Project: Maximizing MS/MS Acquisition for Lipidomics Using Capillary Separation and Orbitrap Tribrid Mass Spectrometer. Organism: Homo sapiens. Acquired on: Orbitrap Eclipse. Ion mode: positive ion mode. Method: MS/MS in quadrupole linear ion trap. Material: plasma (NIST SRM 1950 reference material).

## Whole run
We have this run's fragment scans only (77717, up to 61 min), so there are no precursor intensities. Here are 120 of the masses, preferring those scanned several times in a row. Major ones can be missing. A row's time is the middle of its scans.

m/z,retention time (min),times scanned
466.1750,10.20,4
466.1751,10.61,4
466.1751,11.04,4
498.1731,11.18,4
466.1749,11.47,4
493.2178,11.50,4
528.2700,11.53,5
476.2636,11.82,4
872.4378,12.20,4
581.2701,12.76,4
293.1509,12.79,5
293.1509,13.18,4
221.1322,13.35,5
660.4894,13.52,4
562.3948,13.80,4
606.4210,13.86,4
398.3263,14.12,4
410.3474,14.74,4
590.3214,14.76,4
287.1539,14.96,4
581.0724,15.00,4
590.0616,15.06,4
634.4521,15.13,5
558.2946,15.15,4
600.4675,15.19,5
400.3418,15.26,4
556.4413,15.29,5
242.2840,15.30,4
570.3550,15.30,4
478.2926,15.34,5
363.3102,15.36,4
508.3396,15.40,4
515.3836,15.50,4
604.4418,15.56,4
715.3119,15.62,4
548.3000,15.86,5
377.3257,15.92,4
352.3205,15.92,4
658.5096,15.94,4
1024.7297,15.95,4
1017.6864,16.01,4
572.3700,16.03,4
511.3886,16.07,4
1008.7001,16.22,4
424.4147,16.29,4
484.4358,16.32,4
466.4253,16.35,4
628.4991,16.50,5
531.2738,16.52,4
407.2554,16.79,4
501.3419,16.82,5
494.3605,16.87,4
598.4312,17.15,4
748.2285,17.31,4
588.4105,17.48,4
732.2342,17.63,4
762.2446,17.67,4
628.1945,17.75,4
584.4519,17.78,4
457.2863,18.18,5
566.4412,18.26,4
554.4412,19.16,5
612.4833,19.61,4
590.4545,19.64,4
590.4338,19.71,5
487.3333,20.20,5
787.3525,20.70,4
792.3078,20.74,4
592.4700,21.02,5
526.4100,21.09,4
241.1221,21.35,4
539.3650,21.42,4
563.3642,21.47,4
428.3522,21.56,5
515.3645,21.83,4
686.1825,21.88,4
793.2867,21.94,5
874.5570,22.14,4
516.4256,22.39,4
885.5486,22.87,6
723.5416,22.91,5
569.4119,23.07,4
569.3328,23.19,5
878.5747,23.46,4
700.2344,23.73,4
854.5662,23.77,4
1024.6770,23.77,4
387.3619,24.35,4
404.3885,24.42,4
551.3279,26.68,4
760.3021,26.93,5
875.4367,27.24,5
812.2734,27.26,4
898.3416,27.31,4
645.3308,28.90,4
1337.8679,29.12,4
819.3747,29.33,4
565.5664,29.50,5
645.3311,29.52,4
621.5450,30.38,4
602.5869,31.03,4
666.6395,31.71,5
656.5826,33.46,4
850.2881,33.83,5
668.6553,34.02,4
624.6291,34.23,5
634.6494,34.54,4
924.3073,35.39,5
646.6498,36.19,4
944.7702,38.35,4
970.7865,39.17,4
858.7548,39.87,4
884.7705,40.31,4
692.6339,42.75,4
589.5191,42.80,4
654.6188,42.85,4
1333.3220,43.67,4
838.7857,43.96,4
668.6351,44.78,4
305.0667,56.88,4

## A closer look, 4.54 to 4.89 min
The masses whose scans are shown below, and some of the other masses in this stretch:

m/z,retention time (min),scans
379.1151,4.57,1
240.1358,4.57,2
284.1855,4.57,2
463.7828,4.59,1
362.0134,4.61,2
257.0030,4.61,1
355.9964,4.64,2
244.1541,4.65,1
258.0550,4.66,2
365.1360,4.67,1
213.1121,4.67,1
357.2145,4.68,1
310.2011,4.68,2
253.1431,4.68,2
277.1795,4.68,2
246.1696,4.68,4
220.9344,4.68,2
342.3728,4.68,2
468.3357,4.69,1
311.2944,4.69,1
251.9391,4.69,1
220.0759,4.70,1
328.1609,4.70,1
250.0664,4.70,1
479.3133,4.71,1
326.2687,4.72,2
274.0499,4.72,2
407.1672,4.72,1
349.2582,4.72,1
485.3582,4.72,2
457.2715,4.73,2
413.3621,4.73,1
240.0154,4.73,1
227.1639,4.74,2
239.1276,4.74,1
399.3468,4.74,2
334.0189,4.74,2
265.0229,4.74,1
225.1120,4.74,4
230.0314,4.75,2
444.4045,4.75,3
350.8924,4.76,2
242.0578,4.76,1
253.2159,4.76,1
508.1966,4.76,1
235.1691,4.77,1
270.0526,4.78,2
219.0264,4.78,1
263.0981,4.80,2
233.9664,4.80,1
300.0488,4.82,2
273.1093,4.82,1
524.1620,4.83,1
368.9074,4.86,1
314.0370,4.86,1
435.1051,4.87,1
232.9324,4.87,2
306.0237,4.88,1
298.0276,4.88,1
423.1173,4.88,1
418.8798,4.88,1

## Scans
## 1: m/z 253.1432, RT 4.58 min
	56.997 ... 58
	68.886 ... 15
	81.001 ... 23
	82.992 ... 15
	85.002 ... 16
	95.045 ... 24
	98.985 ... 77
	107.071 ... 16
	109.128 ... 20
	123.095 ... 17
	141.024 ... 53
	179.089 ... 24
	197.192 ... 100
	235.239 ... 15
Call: No confident formula. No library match.

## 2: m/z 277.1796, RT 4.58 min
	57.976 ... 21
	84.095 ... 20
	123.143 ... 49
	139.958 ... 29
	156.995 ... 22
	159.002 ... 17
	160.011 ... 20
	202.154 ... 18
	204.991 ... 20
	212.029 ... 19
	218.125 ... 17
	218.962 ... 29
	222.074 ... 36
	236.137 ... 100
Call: No confident formula. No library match.

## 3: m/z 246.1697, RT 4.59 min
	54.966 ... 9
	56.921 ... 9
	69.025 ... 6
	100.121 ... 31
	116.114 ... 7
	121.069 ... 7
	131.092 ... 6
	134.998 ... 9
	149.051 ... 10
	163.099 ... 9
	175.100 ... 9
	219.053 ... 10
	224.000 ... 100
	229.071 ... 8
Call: Tentative composition C12H24NO4+. This scan alone may not settle the call. Some main peaks are unassigned, so the spectrum may be mixed.

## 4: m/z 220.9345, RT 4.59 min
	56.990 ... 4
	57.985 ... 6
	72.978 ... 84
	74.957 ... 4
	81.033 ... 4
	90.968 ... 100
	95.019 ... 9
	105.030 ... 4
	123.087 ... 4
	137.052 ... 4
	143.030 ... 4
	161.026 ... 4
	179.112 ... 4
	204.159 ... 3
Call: Reads as siloxane background ion. This scan alone may not settle the call.

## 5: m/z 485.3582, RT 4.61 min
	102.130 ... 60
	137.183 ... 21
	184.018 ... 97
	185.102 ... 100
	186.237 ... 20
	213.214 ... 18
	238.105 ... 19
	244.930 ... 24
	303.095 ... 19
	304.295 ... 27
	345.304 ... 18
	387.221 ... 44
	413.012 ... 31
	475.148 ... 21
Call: No confident formula. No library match.

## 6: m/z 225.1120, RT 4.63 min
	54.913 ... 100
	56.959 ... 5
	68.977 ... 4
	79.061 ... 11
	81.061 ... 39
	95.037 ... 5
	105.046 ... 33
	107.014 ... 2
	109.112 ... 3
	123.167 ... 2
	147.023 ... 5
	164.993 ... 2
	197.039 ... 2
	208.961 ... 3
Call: Composition C12H17O4+; not identified further. This scan alone may not settle the call. Some main peaks are unassigned, so the spectrum may be mixed.

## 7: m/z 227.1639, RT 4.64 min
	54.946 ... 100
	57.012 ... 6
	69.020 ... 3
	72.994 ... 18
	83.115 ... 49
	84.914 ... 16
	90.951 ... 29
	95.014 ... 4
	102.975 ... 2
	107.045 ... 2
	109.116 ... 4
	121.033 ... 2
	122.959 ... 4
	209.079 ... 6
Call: Composition C13H23O3+; not identified further. This scan alone may not settle the call. Some main peaks are unassigned, so the spectrum may be mixed.

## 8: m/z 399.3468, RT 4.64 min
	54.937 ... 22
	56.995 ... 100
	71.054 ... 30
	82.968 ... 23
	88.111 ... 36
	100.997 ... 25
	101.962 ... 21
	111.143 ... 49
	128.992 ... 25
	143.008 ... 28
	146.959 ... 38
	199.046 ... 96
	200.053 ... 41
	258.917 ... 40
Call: Tentative composition C24H47O4+. This scan alone may not settle the call. Some main peaks are unassigned, so the spectrum may be mixed.

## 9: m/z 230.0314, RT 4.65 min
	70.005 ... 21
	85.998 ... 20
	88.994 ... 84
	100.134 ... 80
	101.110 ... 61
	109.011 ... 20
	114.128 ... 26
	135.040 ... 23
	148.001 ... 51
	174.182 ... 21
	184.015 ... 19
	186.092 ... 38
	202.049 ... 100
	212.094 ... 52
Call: No confident formula. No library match.

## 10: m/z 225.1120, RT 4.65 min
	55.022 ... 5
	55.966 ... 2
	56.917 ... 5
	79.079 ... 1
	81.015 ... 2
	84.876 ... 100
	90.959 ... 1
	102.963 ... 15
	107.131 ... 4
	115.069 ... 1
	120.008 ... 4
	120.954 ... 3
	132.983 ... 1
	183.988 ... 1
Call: Composition C12H17O4+; not identified further. This scan alone may not settle the call. Some main peaks are unassigned, so the spectrum may be mixed.

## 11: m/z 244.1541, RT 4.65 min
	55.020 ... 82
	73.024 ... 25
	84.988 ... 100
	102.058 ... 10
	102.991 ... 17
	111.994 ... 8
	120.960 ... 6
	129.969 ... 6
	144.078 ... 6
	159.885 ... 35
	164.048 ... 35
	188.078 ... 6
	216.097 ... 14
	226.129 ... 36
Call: Composition C12H22NO4+; not identified further. This scan alone may not settle the call. Some main peaks are unassigned, so the spectrum may be mixed.

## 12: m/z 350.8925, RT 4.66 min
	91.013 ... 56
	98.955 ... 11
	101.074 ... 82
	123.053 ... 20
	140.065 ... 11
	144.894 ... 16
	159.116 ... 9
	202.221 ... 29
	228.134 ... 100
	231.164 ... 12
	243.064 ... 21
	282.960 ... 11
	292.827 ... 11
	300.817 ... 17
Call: No confident formula. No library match.

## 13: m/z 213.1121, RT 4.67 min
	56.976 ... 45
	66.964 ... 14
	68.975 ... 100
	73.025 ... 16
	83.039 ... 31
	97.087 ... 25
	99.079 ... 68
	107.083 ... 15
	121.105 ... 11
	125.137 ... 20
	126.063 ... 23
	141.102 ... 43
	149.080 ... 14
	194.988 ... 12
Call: Tentative composition C11H17O4+. Some main peaks are unassigned, so the spectrum may be mixed.

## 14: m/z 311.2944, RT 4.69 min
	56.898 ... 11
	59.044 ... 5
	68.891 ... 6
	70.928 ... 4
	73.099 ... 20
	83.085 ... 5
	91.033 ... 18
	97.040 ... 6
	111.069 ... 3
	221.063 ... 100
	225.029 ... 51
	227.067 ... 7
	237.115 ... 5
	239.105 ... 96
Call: Tentative composition C20H39O2+. Some main peaks are unassigned, so the spectrum may be mixed.

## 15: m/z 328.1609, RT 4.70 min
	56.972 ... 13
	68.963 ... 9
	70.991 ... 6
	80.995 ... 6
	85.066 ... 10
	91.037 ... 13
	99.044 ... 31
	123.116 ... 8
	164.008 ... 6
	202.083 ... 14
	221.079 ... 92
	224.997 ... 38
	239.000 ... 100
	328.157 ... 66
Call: No confident formula. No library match.

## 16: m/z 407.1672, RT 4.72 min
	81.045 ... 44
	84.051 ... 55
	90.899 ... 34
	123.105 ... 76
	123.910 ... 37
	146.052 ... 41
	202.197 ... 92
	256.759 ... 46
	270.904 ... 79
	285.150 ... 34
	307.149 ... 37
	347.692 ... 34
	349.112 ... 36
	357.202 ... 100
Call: No confident formula. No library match.

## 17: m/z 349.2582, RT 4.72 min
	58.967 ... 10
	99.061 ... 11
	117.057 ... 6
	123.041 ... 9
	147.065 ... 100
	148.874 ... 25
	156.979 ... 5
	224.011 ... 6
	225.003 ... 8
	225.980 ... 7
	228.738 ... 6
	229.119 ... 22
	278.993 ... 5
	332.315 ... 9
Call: Tentative composition C18H37O6+.
Peak formulas, by exact mass: 147.065: C6H11O4+

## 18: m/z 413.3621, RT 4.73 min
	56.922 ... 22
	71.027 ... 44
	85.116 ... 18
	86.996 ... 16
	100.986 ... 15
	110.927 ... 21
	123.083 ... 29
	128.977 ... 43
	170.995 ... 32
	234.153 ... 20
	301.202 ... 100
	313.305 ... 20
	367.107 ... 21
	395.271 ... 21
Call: No confident formula. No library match.

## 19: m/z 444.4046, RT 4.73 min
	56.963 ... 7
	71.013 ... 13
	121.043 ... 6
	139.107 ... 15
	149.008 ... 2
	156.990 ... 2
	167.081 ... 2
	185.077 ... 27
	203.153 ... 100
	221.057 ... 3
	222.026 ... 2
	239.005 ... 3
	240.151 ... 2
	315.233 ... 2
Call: Composition C26H54NO4+; not identified further. This scan alone may not settle the call.

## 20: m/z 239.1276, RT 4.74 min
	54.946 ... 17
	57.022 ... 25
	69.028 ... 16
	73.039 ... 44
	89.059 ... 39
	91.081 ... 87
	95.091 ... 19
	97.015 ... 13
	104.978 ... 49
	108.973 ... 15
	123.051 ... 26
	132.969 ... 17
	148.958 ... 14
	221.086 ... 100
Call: No confident formula. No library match.

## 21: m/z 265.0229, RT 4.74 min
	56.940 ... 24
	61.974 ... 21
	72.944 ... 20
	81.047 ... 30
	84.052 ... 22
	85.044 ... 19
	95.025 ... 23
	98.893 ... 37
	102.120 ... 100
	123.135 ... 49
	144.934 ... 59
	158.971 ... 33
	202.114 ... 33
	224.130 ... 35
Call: No confident formula. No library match.

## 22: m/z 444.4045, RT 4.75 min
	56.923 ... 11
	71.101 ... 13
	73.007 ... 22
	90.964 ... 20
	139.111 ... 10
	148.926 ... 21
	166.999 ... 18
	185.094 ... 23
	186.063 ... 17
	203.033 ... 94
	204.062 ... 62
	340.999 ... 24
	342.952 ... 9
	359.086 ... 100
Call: Tentative composition C26H54NO4+. Some main peaks are unassigned, so the spectrum may be mixed.

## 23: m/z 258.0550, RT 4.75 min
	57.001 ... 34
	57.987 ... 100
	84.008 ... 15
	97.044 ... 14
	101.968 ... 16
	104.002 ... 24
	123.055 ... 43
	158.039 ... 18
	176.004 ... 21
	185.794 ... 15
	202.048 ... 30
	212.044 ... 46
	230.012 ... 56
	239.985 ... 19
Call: No confident formula. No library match.

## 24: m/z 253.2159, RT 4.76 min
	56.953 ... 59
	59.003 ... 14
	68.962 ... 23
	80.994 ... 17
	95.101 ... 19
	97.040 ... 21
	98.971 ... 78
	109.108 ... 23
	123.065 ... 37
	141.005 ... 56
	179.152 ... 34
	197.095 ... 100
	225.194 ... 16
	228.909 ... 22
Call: No confident formula. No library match.

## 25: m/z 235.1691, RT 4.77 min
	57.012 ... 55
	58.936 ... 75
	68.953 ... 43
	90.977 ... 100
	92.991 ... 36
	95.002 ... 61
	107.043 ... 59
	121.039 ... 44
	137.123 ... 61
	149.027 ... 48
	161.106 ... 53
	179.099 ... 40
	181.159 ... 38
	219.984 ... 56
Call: Tentative composition C15H23O2+. Some main peaks are unassigned, so the spectrum may be mixed.

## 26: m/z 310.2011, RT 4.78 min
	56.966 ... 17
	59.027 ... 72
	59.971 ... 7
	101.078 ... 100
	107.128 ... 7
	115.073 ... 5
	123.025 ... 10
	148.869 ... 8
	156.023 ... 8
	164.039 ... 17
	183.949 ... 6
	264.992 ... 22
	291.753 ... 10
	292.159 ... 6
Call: Tentative composition C17H28NO4+. Some main peaks are unassigned, so the spectrum may be mixed.

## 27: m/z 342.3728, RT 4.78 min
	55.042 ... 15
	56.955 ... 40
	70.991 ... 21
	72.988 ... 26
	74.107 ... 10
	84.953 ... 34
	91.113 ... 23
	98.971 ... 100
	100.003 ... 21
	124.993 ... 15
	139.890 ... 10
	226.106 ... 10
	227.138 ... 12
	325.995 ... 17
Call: No confident formula. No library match.

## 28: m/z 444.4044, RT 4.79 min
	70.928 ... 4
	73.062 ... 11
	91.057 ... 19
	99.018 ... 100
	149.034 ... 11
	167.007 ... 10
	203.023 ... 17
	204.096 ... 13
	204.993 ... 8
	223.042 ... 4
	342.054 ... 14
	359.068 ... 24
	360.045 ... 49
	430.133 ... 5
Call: Tentative composition C26H54NO4+. Some main peaks are unassigned, so the spectrum may be mixed.

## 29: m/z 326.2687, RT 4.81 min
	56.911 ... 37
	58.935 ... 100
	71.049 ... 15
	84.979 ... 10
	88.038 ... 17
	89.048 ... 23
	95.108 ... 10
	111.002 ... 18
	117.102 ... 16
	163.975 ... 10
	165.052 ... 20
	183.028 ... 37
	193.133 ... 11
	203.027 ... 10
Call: No confident formula. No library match.

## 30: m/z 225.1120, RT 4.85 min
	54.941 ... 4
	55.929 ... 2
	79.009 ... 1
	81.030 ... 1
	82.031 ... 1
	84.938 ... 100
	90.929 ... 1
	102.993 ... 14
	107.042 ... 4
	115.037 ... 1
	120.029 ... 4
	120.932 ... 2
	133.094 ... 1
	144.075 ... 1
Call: Composition C12H17O4+; not identified further. This scan alone may not settle the call. Some main peaks are unassigned, so the spectrum may be mixed.

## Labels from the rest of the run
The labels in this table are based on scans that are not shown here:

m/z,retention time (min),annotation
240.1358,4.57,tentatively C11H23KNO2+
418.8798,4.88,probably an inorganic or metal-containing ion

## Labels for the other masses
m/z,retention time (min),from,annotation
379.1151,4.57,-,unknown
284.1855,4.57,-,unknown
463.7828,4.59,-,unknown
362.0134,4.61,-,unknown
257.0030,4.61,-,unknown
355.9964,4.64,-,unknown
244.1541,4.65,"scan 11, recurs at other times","probably C12H22NO4+ (the spectrum may be mixed) (perhaps background, or a peak's tail)"
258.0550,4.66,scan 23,unknown
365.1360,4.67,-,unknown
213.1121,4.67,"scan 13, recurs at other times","tentatively C11H17O4+ (the spectrum may be mixed) (perhaps background, or a peak's tail)"
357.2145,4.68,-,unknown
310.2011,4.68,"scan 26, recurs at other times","tentatively C17H28NO4+ (the spectrum may be mixed) (perhaps background, or a peak's tail)"
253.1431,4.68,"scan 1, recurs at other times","unknown (perhaps background, or a peak's tail)"
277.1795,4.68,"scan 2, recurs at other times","unknown (perhaps background, or a peak's tail)"
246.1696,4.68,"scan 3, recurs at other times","tentatively C12H24NO4+ (the spectrum may be mixed) (perhaps background, or a peak's tail)"
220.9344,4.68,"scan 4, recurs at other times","probably a siloxane background ion (perhaps background, or a peak's tail)"
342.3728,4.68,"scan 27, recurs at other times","unknown (perhaps background, or a peak's tail)"
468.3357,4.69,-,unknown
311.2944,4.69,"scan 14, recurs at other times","tentatively C20H39O2+ (the spectrum may be mixed) (perhaps background, or a peak's tail)"
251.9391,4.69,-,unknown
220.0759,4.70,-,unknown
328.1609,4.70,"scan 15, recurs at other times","unknown (perhaps background, or a peak's tail)"
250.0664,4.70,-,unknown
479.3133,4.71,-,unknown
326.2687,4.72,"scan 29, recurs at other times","unknown (perhaps background, or a peak's tail)"
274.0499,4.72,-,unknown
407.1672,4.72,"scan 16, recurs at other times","unknown (perhaps background, or a peak's tail)"
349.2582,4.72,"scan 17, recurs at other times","tentatively C18H37O6+ (perhaps background, or a peak's tail)"
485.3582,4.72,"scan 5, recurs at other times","unknown (perhaps background, or a peak's tail)"
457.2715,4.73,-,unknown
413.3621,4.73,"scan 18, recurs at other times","unknown (perhaps background, or a peak's tail)"
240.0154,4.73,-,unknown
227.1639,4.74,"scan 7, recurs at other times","probably C13H23O3+ (the spectrum may be mixed) (perhaps background, or a peak's tail)"
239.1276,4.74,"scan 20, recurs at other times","unknown (perhaps background, or a peak's tail)"
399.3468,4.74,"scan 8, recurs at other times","tentatively C24H47O4+ (the spectrum may be mixed) (perhaps background, or a peak's tail)"
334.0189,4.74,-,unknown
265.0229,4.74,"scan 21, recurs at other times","unknown (perhaps background, or a peak's tail)"
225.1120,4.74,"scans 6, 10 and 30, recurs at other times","probably C12H17O4+ (the spectrum may be mixed) (perhaps background, or a peak's tail)"
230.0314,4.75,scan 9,unknown
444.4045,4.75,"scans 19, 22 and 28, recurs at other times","probably C26H54NO4+ (perhaps background, or a peak's tail)"
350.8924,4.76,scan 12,unknown
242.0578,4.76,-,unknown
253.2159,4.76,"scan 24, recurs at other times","unknown (perhaps background, or a peak's tail)"
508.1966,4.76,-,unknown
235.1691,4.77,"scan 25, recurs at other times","tentatively C15H23O2+ (the spectrum may be mixed) (perhaps background, or a peak's tail)"
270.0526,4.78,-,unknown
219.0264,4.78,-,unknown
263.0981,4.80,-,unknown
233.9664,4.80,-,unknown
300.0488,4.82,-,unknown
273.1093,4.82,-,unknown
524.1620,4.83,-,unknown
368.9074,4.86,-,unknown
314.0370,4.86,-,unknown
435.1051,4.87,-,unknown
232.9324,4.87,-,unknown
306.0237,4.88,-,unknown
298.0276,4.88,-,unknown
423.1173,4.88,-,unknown